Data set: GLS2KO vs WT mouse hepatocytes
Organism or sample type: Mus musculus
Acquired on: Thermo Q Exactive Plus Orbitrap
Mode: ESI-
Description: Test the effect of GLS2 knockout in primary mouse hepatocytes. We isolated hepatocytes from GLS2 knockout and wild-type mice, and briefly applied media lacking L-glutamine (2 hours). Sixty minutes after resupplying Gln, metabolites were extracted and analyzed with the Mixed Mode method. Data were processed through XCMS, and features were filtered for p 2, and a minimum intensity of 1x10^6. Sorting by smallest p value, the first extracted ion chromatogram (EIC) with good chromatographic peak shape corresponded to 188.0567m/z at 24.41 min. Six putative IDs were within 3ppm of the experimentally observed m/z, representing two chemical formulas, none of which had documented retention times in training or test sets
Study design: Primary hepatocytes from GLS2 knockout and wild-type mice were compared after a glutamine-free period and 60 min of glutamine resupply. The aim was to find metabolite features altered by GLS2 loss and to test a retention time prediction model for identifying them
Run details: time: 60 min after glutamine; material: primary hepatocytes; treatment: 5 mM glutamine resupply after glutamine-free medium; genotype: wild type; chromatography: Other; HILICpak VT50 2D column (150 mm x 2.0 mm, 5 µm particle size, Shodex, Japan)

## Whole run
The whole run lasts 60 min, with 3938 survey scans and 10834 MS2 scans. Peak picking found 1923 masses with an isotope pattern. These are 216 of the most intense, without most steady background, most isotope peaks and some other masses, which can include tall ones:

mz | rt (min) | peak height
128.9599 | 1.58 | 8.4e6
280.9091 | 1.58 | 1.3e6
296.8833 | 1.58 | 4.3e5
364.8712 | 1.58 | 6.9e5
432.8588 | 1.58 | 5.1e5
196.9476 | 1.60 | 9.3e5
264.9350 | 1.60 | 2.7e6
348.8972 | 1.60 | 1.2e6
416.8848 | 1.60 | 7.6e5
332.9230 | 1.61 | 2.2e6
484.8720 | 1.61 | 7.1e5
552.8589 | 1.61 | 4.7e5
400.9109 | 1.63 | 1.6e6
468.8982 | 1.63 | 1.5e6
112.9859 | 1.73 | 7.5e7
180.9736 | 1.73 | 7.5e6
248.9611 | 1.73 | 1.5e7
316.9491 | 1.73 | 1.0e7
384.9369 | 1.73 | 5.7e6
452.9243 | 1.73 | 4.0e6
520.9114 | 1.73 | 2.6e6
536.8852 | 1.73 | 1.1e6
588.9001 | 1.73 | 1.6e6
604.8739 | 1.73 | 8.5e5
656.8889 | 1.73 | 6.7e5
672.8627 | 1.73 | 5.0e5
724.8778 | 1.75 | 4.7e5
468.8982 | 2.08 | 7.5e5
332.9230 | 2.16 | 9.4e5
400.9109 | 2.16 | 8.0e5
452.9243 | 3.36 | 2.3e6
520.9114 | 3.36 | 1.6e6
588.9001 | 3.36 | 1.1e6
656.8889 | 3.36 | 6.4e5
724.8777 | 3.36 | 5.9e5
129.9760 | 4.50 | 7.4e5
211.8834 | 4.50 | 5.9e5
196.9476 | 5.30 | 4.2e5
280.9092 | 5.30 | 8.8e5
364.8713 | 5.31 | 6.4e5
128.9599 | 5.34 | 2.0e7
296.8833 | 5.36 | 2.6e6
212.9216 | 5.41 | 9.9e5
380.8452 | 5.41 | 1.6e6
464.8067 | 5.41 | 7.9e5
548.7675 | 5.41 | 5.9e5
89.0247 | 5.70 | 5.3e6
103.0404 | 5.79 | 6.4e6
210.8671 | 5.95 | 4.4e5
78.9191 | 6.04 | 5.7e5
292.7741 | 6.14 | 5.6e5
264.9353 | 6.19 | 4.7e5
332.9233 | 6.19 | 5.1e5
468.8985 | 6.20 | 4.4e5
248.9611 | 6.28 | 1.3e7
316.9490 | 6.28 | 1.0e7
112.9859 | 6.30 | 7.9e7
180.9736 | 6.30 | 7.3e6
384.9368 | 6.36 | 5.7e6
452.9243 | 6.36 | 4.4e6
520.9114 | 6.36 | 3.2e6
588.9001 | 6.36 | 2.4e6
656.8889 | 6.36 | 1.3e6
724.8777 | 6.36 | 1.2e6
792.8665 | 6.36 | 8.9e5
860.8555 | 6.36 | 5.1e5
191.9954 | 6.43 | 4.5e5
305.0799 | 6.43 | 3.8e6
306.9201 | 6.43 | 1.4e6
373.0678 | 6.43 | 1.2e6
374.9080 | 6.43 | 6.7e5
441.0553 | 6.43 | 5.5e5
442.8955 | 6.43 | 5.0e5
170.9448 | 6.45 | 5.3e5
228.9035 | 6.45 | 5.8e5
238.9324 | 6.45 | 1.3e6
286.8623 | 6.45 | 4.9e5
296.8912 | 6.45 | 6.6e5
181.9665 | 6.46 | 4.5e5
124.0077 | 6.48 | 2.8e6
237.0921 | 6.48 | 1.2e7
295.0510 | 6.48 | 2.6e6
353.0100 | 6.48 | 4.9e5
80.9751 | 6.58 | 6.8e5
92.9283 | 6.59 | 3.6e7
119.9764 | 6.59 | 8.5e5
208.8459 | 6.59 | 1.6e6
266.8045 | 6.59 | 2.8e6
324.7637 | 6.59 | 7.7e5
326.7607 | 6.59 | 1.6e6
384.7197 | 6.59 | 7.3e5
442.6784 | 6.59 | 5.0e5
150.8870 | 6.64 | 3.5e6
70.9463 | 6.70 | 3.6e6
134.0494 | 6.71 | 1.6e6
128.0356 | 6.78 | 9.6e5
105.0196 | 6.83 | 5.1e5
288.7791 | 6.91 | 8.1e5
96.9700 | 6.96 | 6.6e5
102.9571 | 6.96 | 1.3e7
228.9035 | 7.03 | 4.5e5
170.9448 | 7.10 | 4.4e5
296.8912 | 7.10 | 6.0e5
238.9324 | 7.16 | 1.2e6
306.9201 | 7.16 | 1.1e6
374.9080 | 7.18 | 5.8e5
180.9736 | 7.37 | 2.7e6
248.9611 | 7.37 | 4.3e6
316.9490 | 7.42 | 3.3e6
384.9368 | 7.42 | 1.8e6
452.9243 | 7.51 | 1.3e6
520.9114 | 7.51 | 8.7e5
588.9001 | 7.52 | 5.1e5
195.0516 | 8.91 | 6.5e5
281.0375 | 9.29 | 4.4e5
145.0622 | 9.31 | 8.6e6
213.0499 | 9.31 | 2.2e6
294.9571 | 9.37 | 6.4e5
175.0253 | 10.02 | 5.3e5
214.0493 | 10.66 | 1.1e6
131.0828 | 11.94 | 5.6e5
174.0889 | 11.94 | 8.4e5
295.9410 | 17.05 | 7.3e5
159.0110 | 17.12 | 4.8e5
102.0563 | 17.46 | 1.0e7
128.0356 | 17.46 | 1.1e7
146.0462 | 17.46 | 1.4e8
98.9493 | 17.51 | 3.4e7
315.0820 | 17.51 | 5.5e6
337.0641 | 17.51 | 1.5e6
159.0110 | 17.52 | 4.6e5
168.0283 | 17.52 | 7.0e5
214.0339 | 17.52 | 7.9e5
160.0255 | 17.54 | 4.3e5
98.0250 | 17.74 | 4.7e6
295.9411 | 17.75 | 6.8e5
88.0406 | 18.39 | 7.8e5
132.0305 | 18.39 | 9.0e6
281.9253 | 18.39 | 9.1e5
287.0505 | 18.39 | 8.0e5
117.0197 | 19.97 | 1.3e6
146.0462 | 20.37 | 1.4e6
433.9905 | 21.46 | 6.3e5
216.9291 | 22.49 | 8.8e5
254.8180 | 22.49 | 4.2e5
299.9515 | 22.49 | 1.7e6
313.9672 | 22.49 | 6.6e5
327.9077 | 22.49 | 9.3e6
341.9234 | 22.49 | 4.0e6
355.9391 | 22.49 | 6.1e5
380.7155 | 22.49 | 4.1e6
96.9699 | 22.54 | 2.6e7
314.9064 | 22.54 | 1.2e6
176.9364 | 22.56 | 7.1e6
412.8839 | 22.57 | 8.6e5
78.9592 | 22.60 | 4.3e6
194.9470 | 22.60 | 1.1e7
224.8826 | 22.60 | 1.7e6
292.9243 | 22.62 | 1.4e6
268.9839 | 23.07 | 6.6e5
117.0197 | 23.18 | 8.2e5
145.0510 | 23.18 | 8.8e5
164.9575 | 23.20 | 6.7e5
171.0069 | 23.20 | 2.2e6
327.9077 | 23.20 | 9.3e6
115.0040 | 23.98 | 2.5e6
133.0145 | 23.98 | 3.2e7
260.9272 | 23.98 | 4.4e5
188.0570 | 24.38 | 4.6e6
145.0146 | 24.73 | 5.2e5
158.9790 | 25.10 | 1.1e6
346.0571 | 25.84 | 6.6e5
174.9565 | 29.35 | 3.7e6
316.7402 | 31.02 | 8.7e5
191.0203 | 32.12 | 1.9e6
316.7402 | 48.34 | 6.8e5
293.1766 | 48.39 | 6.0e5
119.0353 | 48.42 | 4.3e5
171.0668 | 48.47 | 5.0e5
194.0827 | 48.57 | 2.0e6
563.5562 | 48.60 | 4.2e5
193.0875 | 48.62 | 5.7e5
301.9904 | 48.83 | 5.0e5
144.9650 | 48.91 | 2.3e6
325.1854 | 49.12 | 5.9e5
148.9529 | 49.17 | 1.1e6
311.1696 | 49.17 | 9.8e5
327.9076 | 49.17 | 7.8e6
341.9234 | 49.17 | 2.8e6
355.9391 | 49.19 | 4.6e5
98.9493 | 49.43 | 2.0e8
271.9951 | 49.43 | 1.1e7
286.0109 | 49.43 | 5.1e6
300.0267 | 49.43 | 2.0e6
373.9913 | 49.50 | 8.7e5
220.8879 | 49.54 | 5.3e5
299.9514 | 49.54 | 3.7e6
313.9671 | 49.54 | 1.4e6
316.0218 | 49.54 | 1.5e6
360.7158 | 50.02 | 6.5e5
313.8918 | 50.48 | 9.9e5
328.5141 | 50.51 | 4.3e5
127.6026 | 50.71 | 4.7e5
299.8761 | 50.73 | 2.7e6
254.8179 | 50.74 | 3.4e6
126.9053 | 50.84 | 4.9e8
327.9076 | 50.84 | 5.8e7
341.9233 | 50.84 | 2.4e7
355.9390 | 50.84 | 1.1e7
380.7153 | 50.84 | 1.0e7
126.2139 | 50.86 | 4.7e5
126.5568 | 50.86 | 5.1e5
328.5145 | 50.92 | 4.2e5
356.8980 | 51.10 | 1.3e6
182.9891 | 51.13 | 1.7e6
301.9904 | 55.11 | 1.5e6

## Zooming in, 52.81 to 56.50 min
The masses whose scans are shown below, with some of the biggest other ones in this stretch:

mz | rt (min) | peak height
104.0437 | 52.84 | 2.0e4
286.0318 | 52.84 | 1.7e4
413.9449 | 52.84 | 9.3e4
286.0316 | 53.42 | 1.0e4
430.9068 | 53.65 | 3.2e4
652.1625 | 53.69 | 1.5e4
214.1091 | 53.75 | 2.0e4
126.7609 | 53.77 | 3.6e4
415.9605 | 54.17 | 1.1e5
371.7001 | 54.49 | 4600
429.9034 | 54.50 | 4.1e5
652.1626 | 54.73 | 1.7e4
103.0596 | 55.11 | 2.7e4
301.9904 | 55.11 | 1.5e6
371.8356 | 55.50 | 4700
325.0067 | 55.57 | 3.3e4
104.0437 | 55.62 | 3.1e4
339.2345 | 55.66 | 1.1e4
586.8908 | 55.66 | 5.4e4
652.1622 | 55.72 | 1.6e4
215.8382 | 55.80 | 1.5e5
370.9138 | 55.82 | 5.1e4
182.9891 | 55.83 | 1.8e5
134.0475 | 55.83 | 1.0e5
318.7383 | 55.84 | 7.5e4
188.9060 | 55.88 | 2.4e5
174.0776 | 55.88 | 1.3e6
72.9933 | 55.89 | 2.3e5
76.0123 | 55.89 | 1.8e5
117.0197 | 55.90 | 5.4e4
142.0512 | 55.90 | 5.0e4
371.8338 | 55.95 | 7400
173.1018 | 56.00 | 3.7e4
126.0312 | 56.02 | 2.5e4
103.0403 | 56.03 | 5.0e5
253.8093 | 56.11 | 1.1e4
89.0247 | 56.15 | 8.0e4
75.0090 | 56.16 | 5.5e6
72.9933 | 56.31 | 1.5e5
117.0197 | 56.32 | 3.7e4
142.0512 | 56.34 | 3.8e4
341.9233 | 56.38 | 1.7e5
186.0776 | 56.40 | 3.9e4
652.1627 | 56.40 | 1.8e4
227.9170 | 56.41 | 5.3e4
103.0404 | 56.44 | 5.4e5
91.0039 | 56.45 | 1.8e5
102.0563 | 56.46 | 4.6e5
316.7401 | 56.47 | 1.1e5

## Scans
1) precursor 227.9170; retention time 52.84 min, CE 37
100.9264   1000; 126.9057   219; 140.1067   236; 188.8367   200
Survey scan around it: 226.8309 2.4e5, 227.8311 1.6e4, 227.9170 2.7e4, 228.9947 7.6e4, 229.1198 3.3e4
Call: Reads as inorganic or metal-containing ion. (p = 0.65)

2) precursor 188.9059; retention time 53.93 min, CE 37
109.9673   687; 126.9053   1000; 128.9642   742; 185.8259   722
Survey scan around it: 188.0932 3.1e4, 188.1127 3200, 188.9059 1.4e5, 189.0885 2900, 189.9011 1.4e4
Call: Reads as inorganic or metal-containing ion. (p = 0.65)

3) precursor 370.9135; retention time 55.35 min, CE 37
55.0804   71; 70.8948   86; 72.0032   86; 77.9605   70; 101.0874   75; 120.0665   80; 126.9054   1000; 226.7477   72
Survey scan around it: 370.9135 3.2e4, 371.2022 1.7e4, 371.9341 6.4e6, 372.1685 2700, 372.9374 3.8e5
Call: Reads as inorganic or metal-containing ion. (p = 0.65)

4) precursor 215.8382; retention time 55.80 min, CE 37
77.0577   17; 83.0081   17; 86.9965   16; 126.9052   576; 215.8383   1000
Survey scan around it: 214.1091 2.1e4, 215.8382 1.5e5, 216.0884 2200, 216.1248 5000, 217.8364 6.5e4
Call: Reads as inorganic or metal-containing ion. (p = 0.65)

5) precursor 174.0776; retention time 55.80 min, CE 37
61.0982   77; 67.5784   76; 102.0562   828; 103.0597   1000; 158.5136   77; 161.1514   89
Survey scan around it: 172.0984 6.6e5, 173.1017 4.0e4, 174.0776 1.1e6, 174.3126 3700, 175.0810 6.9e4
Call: Likely formula C7H13NO4 ([M-H]-, ion C7H12NO4-). Some main peaks are unassigned, so the spectrum may be mixed.

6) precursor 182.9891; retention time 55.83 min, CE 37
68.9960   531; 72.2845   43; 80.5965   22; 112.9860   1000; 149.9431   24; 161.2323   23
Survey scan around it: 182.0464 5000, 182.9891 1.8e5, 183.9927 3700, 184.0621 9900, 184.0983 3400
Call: Composition C3HF6O2-; not identified further. (p = 0.95).
Peak formulas, by exact mass:
  m/z 68.9960 CF3- (loss of C2HF3O2)
  m/z 112.9860 C2F3O2- (loss of CHF3)

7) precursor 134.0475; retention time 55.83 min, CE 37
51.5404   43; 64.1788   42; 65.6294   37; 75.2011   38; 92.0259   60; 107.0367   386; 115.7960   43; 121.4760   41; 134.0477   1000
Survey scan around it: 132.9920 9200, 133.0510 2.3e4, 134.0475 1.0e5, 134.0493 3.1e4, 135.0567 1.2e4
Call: Composition C5H4N5-; not identified further. (p = 1.00).
Peak formulas, by exact mass:
  m/z 92.0259 C4H2N3- (loss of CH2N2)
  m/z 107.0367 C4H3N4- (loss of HCN)
  m/z 134.0477 C5H4N5- precursor

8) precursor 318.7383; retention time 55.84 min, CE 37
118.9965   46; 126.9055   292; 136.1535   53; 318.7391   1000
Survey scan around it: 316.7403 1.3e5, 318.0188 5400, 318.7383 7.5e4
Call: Reads as inorganic or metal-containing ion. This scan alone may not settle the call. (p = 0.78)

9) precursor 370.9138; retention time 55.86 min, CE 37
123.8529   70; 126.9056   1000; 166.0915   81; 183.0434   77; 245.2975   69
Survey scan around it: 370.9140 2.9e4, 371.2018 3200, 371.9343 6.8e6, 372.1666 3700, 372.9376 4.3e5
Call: Reads as inorganic or metal-containing ion. (p = 0.65)

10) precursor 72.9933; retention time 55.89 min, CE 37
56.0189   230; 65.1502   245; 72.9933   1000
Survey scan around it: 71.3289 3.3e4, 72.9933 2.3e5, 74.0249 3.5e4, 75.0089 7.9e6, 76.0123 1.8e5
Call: Tentative composition C2HO3-. May be an in-source fragment.

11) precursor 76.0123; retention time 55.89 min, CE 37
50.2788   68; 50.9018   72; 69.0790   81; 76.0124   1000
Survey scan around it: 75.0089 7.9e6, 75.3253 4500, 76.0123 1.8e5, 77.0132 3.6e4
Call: Composition C2H3O3-; not identified further. The selected precursor is its M+1 isotope peak.

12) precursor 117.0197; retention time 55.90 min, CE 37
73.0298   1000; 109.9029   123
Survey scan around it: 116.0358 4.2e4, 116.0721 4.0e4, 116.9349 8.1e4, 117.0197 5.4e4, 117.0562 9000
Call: Composition C4H5O4-; not identified further. This scan alone may not settle the call. (p = 0.98) The spectrum may be mixed.
Peak formulas, by exact mass:
  m/z 73.0298 C3H5O2- (loss of CO2)

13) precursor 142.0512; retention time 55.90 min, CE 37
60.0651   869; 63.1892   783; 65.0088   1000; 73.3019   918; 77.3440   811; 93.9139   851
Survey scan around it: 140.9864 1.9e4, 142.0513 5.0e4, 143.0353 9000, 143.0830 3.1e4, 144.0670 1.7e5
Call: Tentative composition C6H8NO3-. Some main peaks are unassigned, so the spectrum may be mixed.

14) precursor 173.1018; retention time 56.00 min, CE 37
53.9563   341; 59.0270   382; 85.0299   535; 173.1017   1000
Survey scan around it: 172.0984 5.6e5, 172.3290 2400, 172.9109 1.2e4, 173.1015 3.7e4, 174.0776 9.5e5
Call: Tentative composition C8H14NO3-. The selected precursor is its M+1 isotope peak.

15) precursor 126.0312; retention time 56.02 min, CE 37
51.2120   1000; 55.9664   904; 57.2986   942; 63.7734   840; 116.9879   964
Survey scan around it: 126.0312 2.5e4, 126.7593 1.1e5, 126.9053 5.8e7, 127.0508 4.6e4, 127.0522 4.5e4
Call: Tentative composition C4H4N3O2-. This scan alone may not settle the call. Some main peaks are unassigned, so the spectrum may be mixed. The spectrum may be mixed.

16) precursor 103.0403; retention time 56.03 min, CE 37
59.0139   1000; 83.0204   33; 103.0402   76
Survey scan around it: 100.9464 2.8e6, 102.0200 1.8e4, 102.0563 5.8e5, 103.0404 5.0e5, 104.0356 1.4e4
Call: Composition C4H7O3-; not identified further. This scan alone may not settle the call. (p = 0.98).
Peak formulas, by exact mass:
  m/z 59.0139 C2H3O2- (loss of C2H4O)
  m/z 103.0402 C4H7O3- precursor

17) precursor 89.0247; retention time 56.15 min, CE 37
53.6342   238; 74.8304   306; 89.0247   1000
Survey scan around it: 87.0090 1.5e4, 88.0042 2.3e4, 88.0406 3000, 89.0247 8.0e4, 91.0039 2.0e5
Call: Composition C3H5O3-; not identified further. This scan alone may not settle the call.

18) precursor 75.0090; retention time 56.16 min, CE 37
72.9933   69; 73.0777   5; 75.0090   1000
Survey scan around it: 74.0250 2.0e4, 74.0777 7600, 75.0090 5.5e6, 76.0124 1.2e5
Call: Tentative composition C2H3O3-. May be an in-source fragment.

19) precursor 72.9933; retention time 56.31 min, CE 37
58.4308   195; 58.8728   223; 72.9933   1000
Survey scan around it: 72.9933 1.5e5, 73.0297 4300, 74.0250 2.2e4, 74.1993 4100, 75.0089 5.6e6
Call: Tentative composition C2HO3-. May be an in-source fragment.

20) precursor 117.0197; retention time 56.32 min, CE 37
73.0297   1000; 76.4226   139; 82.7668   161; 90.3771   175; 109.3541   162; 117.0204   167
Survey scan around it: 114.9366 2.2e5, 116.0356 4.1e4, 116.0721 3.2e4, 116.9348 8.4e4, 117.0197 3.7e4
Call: Composition C4H5O4-; not identified further. This scan alone may not settle the call. (p = 0.98) The spectrum may be mixed.
Peak formulas, by exact mass:
  m/z 73.0297 C3H5O2- (loss of CO2)
  m/z 117.0204 C4H5O4- precursor

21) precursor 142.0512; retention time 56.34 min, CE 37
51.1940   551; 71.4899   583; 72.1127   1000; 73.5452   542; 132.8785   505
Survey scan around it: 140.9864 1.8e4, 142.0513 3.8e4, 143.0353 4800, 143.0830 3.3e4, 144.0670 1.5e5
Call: Composition C6H8NO3-; not identified further. This scan alone may not settle the call. Some main peaks are unassigned, so the spectrum may be mixed.

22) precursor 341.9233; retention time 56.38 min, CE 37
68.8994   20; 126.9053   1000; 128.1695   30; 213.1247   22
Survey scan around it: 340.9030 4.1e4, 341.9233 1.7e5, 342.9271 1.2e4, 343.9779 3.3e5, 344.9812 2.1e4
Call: Reads as inorganic or metal-containing ion. (p = 0.65)

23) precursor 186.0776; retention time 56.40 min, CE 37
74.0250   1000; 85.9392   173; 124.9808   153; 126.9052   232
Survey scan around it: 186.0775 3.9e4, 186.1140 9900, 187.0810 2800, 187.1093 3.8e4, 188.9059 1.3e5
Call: Likely formula C8H13NO4 ([M-H]-, ion C8H12NO4-). (p = 0.91). Class: Carboxylic acids and derivatives.
Peak formulas, by exact mass:
  m/z 74.0250 C2H4NO2- (loss of C6H8O2)

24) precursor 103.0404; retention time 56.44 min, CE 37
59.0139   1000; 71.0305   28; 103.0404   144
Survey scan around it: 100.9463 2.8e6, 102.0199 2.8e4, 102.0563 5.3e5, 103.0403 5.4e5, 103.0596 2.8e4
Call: Composition C4H7O3-; not identified further. This scan alone may not settle the call. (p = 0.98).
Peak formulas, by exact mass:
  m/z 59.0139 C2H3O2- (loss of C2H4O)
  m/z 103.0404 C4H7O3- precursor

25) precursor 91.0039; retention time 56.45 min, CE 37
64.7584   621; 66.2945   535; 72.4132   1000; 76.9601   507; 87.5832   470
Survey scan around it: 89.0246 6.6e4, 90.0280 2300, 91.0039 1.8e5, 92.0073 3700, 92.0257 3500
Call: Tentative composition C2H3O4-. This scan alone may not settle the call. Some main peaks are unassigned, so the spectrum may be mixed.

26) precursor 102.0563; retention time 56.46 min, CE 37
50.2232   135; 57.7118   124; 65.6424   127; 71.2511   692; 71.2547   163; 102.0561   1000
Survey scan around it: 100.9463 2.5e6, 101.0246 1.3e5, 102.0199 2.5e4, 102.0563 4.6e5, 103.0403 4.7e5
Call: Tentative composition C4H8NO2-. May be an in-source fragment. Some main peaks are unassigned, so the spectrum may be mixed.

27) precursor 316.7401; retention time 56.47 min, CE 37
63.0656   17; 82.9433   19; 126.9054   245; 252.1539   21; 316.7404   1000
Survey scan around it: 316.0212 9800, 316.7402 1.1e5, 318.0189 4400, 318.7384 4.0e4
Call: Reads as inorganic or metal-containing ion. (p = 0.65)

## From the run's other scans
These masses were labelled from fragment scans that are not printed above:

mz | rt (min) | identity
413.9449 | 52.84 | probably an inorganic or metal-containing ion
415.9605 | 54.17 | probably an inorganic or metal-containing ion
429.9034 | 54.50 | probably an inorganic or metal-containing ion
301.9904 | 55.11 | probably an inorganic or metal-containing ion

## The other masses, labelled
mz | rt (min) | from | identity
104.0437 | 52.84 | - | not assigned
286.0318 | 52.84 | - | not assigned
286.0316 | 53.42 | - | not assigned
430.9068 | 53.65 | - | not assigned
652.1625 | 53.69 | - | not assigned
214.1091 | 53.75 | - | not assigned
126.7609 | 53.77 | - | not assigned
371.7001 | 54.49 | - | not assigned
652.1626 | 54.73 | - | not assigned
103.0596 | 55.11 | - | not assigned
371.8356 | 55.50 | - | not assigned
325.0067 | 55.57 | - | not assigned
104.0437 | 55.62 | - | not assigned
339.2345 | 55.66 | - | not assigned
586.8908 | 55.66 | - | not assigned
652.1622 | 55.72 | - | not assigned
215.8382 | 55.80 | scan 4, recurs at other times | probably an inorganic or metal-containing ion (perhaps background, or a peak's tail)
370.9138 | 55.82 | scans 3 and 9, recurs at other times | probably an inorganic or metal-containing ion (perhaps background, or a peak's tail)
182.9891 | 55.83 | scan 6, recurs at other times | C3HF6O2- (perhaps background, or a peak's tail)
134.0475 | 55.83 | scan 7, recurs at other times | C5H4N5- (perhaps background, or a peak's tail)
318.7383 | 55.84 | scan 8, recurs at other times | probably an inorganic or metal-containing ion (perhaps background, or a peak's tail)
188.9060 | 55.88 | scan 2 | probably an inorganic or metal-containing ion
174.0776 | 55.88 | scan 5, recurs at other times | probably C7H13NO4 [M-H]- (the spectrum may be mixed) (perhaps background, or a peak's tail)
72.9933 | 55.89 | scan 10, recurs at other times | tentatively C2HO3- (perhaps background, or a peak's tail)
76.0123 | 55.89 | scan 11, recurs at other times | perhaps an isotope peak of C2H3O3- (perhaps background, or a peak's tail)
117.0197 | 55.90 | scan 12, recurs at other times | probably C4H5O4- (the spectrum may be mixed) (perhaps background, or a peak's tail)
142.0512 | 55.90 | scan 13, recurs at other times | tentatively C6H8NO3- (the spectrum may be mixed) (perhaps background, or a peak's tail)
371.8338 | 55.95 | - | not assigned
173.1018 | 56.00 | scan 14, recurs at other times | perhaps an isotope peak of C8H14NO3- (perhaps background, or a peak's tail)
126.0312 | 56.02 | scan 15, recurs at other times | tentatively C4H4N3O2- (the spectrum may be mixed) (perhaps background, or a peak's tail)
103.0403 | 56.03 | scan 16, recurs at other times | probably C4H7O3- (perhaps background, or a peak's tail)
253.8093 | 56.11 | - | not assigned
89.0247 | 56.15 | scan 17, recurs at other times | probably C3H5O3- (perhaps background, or a peak's tail)
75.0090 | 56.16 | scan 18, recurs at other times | tentatively C2H3O3- (perhaps background, or a peak's tail)
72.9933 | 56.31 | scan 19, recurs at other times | tentatively C2HO3- (perhaps background, or a peak's tail)
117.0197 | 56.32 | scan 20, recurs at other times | probably C4H5O4- (the spectrum may be mixed) (perhaps background, or a peak's tail)
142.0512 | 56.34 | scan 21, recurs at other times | probably C6H8NO3- (the spectrum may be mixed) (perhaps background, or a peak's tail)
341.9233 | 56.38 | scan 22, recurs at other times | probably an inorganic or metal-containing ion (perhaps background, or a peak's tail)
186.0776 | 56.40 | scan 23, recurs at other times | probably C8H13NO4 [M-H]- (perhaps background, or a peak's tail)
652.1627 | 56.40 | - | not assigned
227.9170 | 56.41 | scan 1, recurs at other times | probably an inorganic or metal-containing ion (perhaps background, or a peak's tail)
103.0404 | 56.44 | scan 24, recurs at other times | probably C4H7O3- (perhaps background, or a peak's tail)
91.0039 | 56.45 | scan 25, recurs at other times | tentatively C2H3O4- (the spectrum may be mixed) (perhaps background, or a peak's tail)
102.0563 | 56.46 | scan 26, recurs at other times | tentatively C4H8NO2- (the spectrum may be mixed) (perhaps background, or a peak's tail)
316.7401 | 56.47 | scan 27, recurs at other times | probably an inorganic or metal-containing ion (perhaps background, or a peak's tail)